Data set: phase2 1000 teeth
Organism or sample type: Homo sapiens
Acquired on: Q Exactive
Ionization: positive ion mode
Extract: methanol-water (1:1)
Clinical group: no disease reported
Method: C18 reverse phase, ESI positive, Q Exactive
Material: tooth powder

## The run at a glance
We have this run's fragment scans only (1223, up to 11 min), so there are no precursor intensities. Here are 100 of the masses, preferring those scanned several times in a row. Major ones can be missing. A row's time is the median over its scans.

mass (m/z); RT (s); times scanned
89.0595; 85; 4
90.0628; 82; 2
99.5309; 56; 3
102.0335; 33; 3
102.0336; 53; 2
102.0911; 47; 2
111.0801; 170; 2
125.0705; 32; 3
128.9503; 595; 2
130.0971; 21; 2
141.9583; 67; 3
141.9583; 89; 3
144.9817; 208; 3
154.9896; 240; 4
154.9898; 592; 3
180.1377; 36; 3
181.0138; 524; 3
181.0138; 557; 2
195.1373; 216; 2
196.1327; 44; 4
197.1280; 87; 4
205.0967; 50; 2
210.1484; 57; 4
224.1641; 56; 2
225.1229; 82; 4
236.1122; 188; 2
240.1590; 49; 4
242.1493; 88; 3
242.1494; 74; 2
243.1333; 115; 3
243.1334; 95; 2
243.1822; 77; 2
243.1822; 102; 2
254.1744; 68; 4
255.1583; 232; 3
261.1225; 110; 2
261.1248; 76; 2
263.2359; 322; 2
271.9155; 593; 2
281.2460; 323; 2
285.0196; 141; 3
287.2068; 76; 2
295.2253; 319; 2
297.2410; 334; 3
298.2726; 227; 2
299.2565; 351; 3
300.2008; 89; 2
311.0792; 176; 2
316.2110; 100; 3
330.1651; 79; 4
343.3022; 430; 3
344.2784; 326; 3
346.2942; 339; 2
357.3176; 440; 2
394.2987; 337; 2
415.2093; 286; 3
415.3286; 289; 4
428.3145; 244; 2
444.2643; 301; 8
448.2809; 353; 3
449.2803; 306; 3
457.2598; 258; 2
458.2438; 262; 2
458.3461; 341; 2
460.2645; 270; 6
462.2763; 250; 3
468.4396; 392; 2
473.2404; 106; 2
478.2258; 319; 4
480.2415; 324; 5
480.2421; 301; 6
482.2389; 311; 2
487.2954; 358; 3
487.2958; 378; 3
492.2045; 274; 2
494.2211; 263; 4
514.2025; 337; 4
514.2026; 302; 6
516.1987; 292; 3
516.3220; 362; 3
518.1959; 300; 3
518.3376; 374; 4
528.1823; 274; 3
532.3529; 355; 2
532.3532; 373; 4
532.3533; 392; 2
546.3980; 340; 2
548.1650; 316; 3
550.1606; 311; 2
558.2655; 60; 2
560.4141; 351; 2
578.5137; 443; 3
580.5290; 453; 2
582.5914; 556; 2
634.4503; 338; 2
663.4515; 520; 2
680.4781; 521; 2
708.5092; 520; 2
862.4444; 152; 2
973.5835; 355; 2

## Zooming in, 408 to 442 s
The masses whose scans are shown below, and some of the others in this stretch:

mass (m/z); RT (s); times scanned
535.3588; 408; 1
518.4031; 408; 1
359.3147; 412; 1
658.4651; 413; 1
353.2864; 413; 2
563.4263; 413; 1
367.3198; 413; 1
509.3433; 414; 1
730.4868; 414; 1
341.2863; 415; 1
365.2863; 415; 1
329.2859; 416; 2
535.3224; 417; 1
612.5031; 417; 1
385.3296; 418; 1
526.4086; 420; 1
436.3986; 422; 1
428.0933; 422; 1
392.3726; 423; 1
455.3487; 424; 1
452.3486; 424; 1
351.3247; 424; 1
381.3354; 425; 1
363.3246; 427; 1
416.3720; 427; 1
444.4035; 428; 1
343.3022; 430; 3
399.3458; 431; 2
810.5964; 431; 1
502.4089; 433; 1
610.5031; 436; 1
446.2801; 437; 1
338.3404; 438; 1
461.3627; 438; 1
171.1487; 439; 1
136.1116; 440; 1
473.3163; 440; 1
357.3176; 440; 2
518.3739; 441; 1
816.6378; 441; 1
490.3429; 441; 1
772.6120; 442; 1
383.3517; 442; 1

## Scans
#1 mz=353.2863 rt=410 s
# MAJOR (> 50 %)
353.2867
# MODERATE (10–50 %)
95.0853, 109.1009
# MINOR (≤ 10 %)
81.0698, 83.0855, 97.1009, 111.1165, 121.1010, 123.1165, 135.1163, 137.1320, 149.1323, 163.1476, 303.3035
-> Formula candidates: C22H41OS+, score 0.30. Fragments with one fitting formula: 163.1476 C12H19+, 149.1323 C11H17+, 137.1320 C10H17+, 135.1163 C10H15+, 123.1165 C9H15+, 121.1010 C9H13+, 111.1165 C8H15+, 109.1009 C8H13+, 97.1009 C7H13+, 95.0853 C7H11+, 83.0855 C6H11+, 81.0698 C6H9+.

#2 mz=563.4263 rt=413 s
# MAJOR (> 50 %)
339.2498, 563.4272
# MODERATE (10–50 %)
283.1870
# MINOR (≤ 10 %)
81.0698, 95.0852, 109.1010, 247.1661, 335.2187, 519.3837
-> Tentative composition C32H60NaO6+. Estimated probability 0.67.
Peaks:
- 563.4272 = C32H60NaO6+ (precursor)
- 339.2498 = C18H36NaO4+
- 335.2187 = C18H32NaO4+
- 283.1870 = C14H28NaO4+
- 247.1661 = C14H24NaO2+
- 109.1010 = C8H13+
- 95.0852 = C7H11+

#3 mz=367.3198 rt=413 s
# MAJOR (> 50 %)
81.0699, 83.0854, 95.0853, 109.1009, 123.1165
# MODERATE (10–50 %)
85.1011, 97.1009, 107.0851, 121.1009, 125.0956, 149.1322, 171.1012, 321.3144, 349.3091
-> Precursor loses H2O to 349.3091, CH2O2 to 321.3144. Fragments with one fitting formula: 171.1012 C9H15O3+, 149.1322 C11H17+, 125.0956 C8H13O+, 123.1165 C9H15+, 121.1009 C9H13+, 109.1009 C8H13+, 107.0851 C8H11+, 97.1009 C7H13+, 95.0853 C7H11+, 85.1011 C6H13+, 83.0854 C6H11+, 81.0699 C6H9+.

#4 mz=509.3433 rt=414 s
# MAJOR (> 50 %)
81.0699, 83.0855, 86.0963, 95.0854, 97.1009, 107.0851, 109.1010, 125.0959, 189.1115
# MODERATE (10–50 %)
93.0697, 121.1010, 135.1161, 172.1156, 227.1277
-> Fragments with one fitting formula: 135.1161 C10H15+, 125.0959 C8H13O+, 121.1010 C9H13+, 109.1010 C8H13+, 107.0851 C8H11+, 97.1009 C7H13+, 95.0854 C7H11+, 93.0697 C7H9+, 86.0963 C5H12N+, 83.0855 C6H11+, 81.0699 C6H9+.

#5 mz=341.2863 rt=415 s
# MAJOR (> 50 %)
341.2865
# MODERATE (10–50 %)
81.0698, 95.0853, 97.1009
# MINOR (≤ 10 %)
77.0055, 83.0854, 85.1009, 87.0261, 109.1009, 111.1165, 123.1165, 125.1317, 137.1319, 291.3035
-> Formula candidates: C21H41OS+, score 0.43. Fragments with one fitting formula: 137.1319 C10H17+, 125.1317 C9H17+, 123.1165 C9H15+, 111.1165 C8H15+, 109.1009 C8H13+, 97.1009 C7H13+, 95.0853 C7H11+, 85.1009 C6H13+, 83.0854 C6H11+, 81.0698 C6H9+.

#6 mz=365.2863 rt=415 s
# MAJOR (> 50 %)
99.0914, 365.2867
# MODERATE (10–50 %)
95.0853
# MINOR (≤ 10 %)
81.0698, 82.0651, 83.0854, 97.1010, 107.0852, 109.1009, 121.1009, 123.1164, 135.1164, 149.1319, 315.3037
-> Fragments with one fitting formula: 149.1319 C11H17+, 135.1164 C10H15+, 123.1164 C9H15+, 121.1009 C9H13+, 109.1009 C8H13+, 107.0852 C8H11+, 99.0914 C5H11N2+, 97.1010 C7H13+, 95.0853 C7H11+, 83.0854 C6H11+, 82.0651 C5H8N+, 81.0698 C6H9+.

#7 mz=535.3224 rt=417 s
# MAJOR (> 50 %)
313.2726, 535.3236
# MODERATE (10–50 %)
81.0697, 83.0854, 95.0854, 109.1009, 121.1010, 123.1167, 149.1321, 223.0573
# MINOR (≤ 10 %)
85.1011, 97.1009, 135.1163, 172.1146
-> Formula candidates: C28H48NaO8+, score 0.24. Fragments with one fitting formula: 149.1321 C11H17+, 135.1163 C10H15+, 123.1167 C9H15+, 121.1010 C9H13+, 109.1009 C8H13+, 97.1009 C7H13+, 95.0854 C7H11+, 85.1011 C6H13+, 83.0854 C6H11+, 81.0697 C6H9+.

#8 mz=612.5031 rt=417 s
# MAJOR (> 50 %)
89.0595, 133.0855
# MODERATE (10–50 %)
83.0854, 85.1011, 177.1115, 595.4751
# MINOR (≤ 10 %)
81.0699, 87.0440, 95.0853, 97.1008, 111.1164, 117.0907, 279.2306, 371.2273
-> [M+NH4]+ of C32H66O9; a weak lead is CCCCCCCCCCCCCCCCOCCOCCOCCOCCOCCOCCOCCOCCO or something close to it. Estimated probability 0.53. Class: Organooxygen compounds.
Peaks:
- 595.4751 = C32H67O9+ loss of NH3
- 371.2273 = C16H35O9+
- 279.2306 = C18H31O2+
- 117.0907 = C6H13O2+
- 111.1164 = C8H15+
- 97.1008 = C7H13+
- 95.0853 = C7H11+
- 87.0440 = C4H7O2+
- 85.1011 = C6H13+
- 83.0854 = C6H11+
- 81.0699 = C6H9+

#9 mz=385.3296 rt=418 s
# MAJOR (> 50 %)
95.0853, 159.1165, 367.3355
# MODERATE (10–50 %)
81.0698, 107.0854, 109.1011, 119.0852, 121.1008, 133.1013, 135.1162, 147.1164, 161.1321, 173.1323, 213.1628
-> Likely formula C23H44O4 ([M+H]+, ion C23H45O4+). A better scan would help confirm this. Estimated probability 0.78.
Peaks:
- 173.1323 = C13H17+
- 161.1321 = C12H17+
- 159.1165 = C12H15+
- 147.1164 = C11H15+
- 135.1162 = C10H15+
- 133.1013 = C10H13+
- 121.1008 = C9H13+
- 119.0852 = C9H11+
- 109.1011 = C8H13+
- 107.0854 = C8H11+
- 95.0853 = C7H11+
- 81.0698 = C6H9+

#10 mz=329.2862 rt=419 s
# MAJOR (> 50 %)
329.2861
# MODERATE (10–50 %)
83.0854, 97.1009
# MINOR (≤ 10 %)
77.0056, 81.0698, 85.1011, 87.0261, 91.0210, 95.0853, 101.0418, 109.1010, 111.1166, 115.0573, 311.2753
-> Likely formula C20H40OS ([M+H]+, ion C20H41OS+). Estimated probability 0.75.
Peaks:
- 329.2861 = C20H41OS+ (precursor)
- 311.2753 = C20H39S+ loss of H2O
- 115.0573 = C6H11S+
- 111.1166 = C8H15+
- 109.1010 = C8H13+
- 101.0418 = C5H9S+
- 97.1009 = C7H13+
- 95.0853 = C7H11+
- 91.0210 = C3H7OS+
- 87.0261 = C4H7S+
- 85.1011 = C6H13+
- 83.0854 = C6H11+
- 81.0698 = C6H9+
- 77.0056 = C2H5OS+

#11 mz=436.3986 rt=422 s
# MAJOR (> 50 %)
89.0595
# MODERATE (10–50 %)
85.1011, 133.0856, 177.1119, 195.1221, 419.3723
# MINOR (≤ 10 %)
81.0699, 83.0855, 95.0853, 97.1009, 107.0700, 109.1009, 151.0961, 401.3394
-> [M+NH4]+ of C24H50O5; probably 2-[2-[2-(2-hexadecoxyethoxy)ethoxy]ethoxy]ethanol, CCCCCCCCCCCCCCCCOCCOCCOCCOCCO or a near isomer. Estimated probability 0.71. Class: Organooxygen compounds.
Peaks:
- 419.3723 = C24H51O5+ loss of NH3
- 195.1221 = C8H19O5+
- 151.0961 = C6H15O4+
- 109.1009 = C8H13+
- 107.0700 = C4H11O3+
- 97.1009 = C7H13+
- 95.0853 = C7H11+
- 85.1011 = C6H13+
- 83.0855 = C6H11+
- 81.0699 = C6H9+

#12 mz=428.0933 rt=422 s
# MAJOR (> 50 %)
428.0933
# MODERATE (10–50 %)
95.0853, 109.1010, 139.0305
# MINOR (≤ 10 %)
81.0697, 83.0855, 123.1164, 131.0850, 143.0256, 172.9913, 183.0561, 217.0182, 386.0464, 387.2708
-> Formula candidates: C14H23NO12P+, score 0.38. Precursor loses C3H6 to 386.0464. Fragments with one fitting formula: 131.0850 C10H11+, 123.1164 C9H15+, 109.1010 C8H13+, 95.0853 C7H11+, 83.0855 C6H11+, 81.0697 C6H9+.

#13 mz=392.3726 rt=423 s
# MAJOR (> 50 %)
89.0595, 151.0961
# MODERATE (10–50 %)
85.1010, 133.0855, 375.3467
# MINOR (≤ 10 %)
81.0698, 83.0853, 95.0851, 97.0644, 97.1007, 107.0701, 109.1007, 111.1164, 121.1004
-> [M+NH4]+ of C22H46O4; probably 2-[2-(2-hexadecoxyethoxy)ethoxy]ethanol, CCCCCCCCCCCCCCCCOCCOCCOCCO or a near isomer. Estimated probability 0.70. Class: Organooxygen compounds.
Peaks:
- 375.3467 = C22H47O4+ loss of NH3
- 151.0961 = C6H15O4+
- 97.1007 = C7H13+
- 97.0644 = C6H9O+
- 95.0851 = C7H11+
- 85.1010 = C6H13+
- 83.0853 = C6H11+

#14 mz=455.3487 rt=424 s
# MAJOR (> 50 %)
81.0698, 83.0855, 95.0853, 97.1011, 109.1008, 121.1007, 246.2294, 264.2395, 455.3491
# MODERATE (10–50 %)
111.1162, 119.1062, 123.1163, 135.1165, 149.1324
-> Formula candidates: C30H47O3+, score 0.26. Fragments with one fitting formula: 149.1324 C11H17+, 135.1165 C10H15+, 123.1163 C9H15+, 121.1007 C9H13+, 119.1062 C6H15O2+, 111.1162 C8H15+, 109.1008 C8H13+, 97.1011 C7H13+, 95.0853 C7H11+, 83.0855 C6H11+, 81.0698 C6H9+.

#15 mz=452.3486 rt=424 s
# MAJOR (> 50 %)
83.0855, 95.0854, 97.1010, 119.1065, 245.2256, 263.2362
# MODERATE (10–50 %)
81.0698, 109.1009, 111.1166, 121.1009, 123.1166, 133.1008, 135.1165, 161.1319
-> Formula candidates: C23H51NO5P+, score 0.14. Fragments with one fitting formula: 161.1319 C12H17+, 135.1165 C10H15+, 133.1008 C10H13+, 123.1166 C9H15+, 121.1009 C9H13+, 119.1065 C6H15O2+, 111.1166 C8H15+, 109.1009 C8H13+, 97.1010 C7H13+, 95.0854 C7H11+, 83.0855 C6H11+, 81.0698 C6H9+.

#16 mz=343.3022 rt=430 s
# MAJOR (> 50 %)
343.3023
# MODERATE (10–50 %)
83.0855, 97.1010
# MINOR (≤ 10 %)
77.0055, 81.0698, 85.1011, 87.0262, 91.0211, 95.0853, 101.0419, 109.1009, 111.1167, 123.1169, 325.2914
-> Formula candidates: C21H43OS+, score 0.28. Precursor loses H2O to 325.2914. Fragments with one fitting formula: 123.1169 C9H15+, 111.1167 C8H15+, 109.1009 C8H13+, 97.1010 C7H13+, 95.0853 C7H11+, 85.1011 C6H13+, 83.0855 C6H11+, 81.0698 C6H9+.

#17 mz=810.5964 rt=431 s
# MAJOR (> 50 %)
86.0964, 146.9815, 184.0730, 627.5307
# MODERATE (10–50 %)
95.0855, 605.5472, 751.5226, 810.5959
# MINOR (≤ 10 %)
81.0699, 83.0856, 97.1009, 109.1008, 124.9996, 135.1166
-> The ion is C46H85NO8P+. Estimated probability 0.91. Class: Glycerophospholipids. A better scan would help confirm this.
Peaks:
- 810.5959 = C46H85NO8P+ (precursor)
- 751.5226 = C43H76O8P+ loss of C3H9N
- 627.5307 = C41H71O4+
- 605.5472 = C39H73O4+
- 184.0730 = C5H15NO4P+
- 95.0855 = C7H11+
- 86.0964 = C5H12N+
- 81.0699 = C6H9+

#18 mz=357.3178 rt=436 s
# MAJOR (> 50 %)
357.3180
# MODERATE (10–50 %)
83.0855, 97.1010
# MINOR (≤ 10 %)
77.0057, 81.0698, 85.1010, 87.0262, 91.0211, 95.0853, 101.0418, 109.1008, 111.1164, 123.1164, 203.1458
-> Tentative composition C22H45OS+. Estimated probability 0.59.
Peaks:
- 357.3180 = C22H45OS+ (precursor)
- 203.1458 = C11H23OS+
- 123.1164 = C9H15+
- 111.1164 = C8H15+
- 109.1008 = C8H13+
- 101.0418 = C5H9S+
- 97.1010 = C7H13+
- 95.0853 = C7H11+
- 91.0211 = C3H7OS+
- 87.0262 = C4H7S+
- 85.1010 = C6H13+
- 83.0855 = C6H11+
- 81.0698 = C6H9+
- 77.0057 = C2H5OS+

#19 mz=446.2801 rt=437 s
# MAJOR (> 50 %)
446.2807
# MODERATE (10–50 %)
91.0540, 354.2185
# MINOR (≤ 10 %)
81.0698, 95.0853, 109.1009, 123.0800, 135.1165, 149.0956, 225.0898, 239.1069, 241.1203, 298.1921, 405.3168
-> Tentative composition C27H41ClNO2+. Estimated probability 0.87. Class: Benzene and substituted derivatives.
Peaks:
- 446.2807 = C27H41ClNO2+ (precursor)
- 354.2185 = C20H33ClNO2+ loss of C7H8
- 298.1921 = C17H29ClNO+
- 239.1069 = C16H15O2+
- 225.0898 = C15H13O2+
- 149.0956 = C10H13O+
- 135.1165 = C10H15+
- 123.0800 = C8H11O+
- 109.1009 = C8H13+
- 95.0853 = C7H11+
- 91.0540 = C7H7+
- 81.0698 = C6H9+
Chance of each structure for C27H41ClNO2 [M]+:
- Strepthonium A, CC(C)(C)CC(C)(C)c1ccc(OCCOCC[N+](C)(C)Cc2ccccc2)c(Cl)c1: 0.20
- not listed: 0.80

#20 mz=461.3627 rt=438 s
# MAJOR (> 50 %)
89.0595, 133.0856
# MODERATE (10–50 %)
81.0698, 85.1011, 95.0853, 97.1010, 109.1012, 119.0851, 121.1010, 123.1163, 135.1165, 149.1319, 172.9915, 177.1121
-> Fragments with one fitting formula: 149.1319 C11H17+, 135.1165 C10H15+, 133.0856 C6H13O3+, 123.1163 C9H15+, 121.1010 C9H13+, 119.0851 C9H11+, 109.1012 C8H13+, 97.1010 C7H13+, 95.0853 C7H11+, 89.0595 C4H9O2+, 85.1011 C6H13+, 81.0698 C6H9+.

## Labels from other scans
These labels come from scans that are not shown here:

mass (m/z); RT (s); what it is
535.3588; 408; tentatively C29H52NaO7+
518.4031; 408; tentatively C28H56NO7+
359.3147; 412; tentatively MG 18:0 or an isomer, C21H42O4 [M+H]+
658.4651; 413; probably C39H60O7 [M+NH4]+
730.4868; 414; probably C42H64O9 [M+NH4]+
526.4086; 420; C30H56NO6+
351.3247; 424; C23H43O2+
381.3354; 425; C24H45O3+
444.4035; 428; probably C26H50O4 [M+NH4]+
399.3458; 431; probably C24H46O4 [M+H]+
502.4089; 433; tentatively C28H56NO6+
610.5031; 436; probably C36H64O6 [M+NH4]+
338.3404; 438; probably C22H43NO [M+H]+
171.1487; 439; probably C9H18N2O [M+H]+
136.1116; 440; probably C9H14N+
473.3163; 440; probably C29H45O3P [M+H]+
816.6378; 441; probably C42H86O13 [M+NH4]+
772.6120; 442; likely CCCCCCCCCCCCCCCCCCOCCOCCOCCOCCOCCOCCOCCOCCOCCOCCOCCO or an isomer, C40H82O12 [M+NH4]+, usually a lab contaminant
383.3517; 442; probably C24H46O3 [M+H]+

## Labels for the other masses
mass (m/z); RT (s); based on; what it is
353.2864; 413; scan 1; not assigned
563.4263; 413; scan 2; tentatively C32H60NaO6+
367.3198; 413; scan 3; not assigned
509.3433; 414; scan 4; not assigned
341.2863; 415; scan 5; not assigned
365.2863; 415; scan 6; not assigned
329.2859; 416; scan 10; probably C20H40OS [M+H]+
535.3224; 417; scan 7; not assigned
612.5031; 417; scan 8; tentatively CCCCCCCCCCCCCCCCOCCOCCOCCOCCOCCOCCOCCOCCO or an isomer, C32H66O9 [M+NH4]+, usually a lab contaminant
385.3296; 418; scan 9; probably C23H44O4 [M+H]+
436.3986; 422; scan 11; likely 2-[2-[2-(2-hexadecoxyethoxy)ethoxy]ethoxy]ethanol or an isomer, C24H50O5 [M+NH4]+, usually a lab contaminant
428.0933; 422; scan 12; not assigned
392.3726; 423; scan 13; likely 2-[2-(2-hexadecoxyethoxy)ethoxy]ethanol or an isomer, C22H46O4 [M+NH4]+, usually a lab contaminant
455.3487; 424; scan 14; not assigned
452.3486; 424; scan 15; not assigned
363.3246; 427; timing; probably [M+H-2H2O]+ of the molecule that gives 399.3458 (C24H46O4)
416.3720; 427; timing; probably [M+NH4]+ of the molecule that gives 399.3458 (C24H46O4)
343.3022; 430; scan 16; not assigned
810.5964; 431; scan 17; probably C46H85NO8P+
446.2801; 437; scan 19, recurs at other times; tentatively C27H41ClNO2+ (perhaps background, or a peak's tail)
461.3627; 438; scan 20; not assigned
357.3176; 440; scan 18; tentatively C22H45OS+
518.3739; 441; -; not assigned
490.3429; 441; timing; probably [M+NH4]+ of the molecule that gives 473.3163 (C29H45O3P)

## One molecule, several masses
- At 431 s, 3 masses probably come from one molecule, C24H46O4: 399.3458 [M+H]+, 416.3720 [M+NH4]+ and 363.3246 [M+H-2H2O]+.
- At 440 s, 2 masses probably come from one molecule, C29H45O3P: 473.3163 [M+H]+ and 490.3429 [M+NH4]+.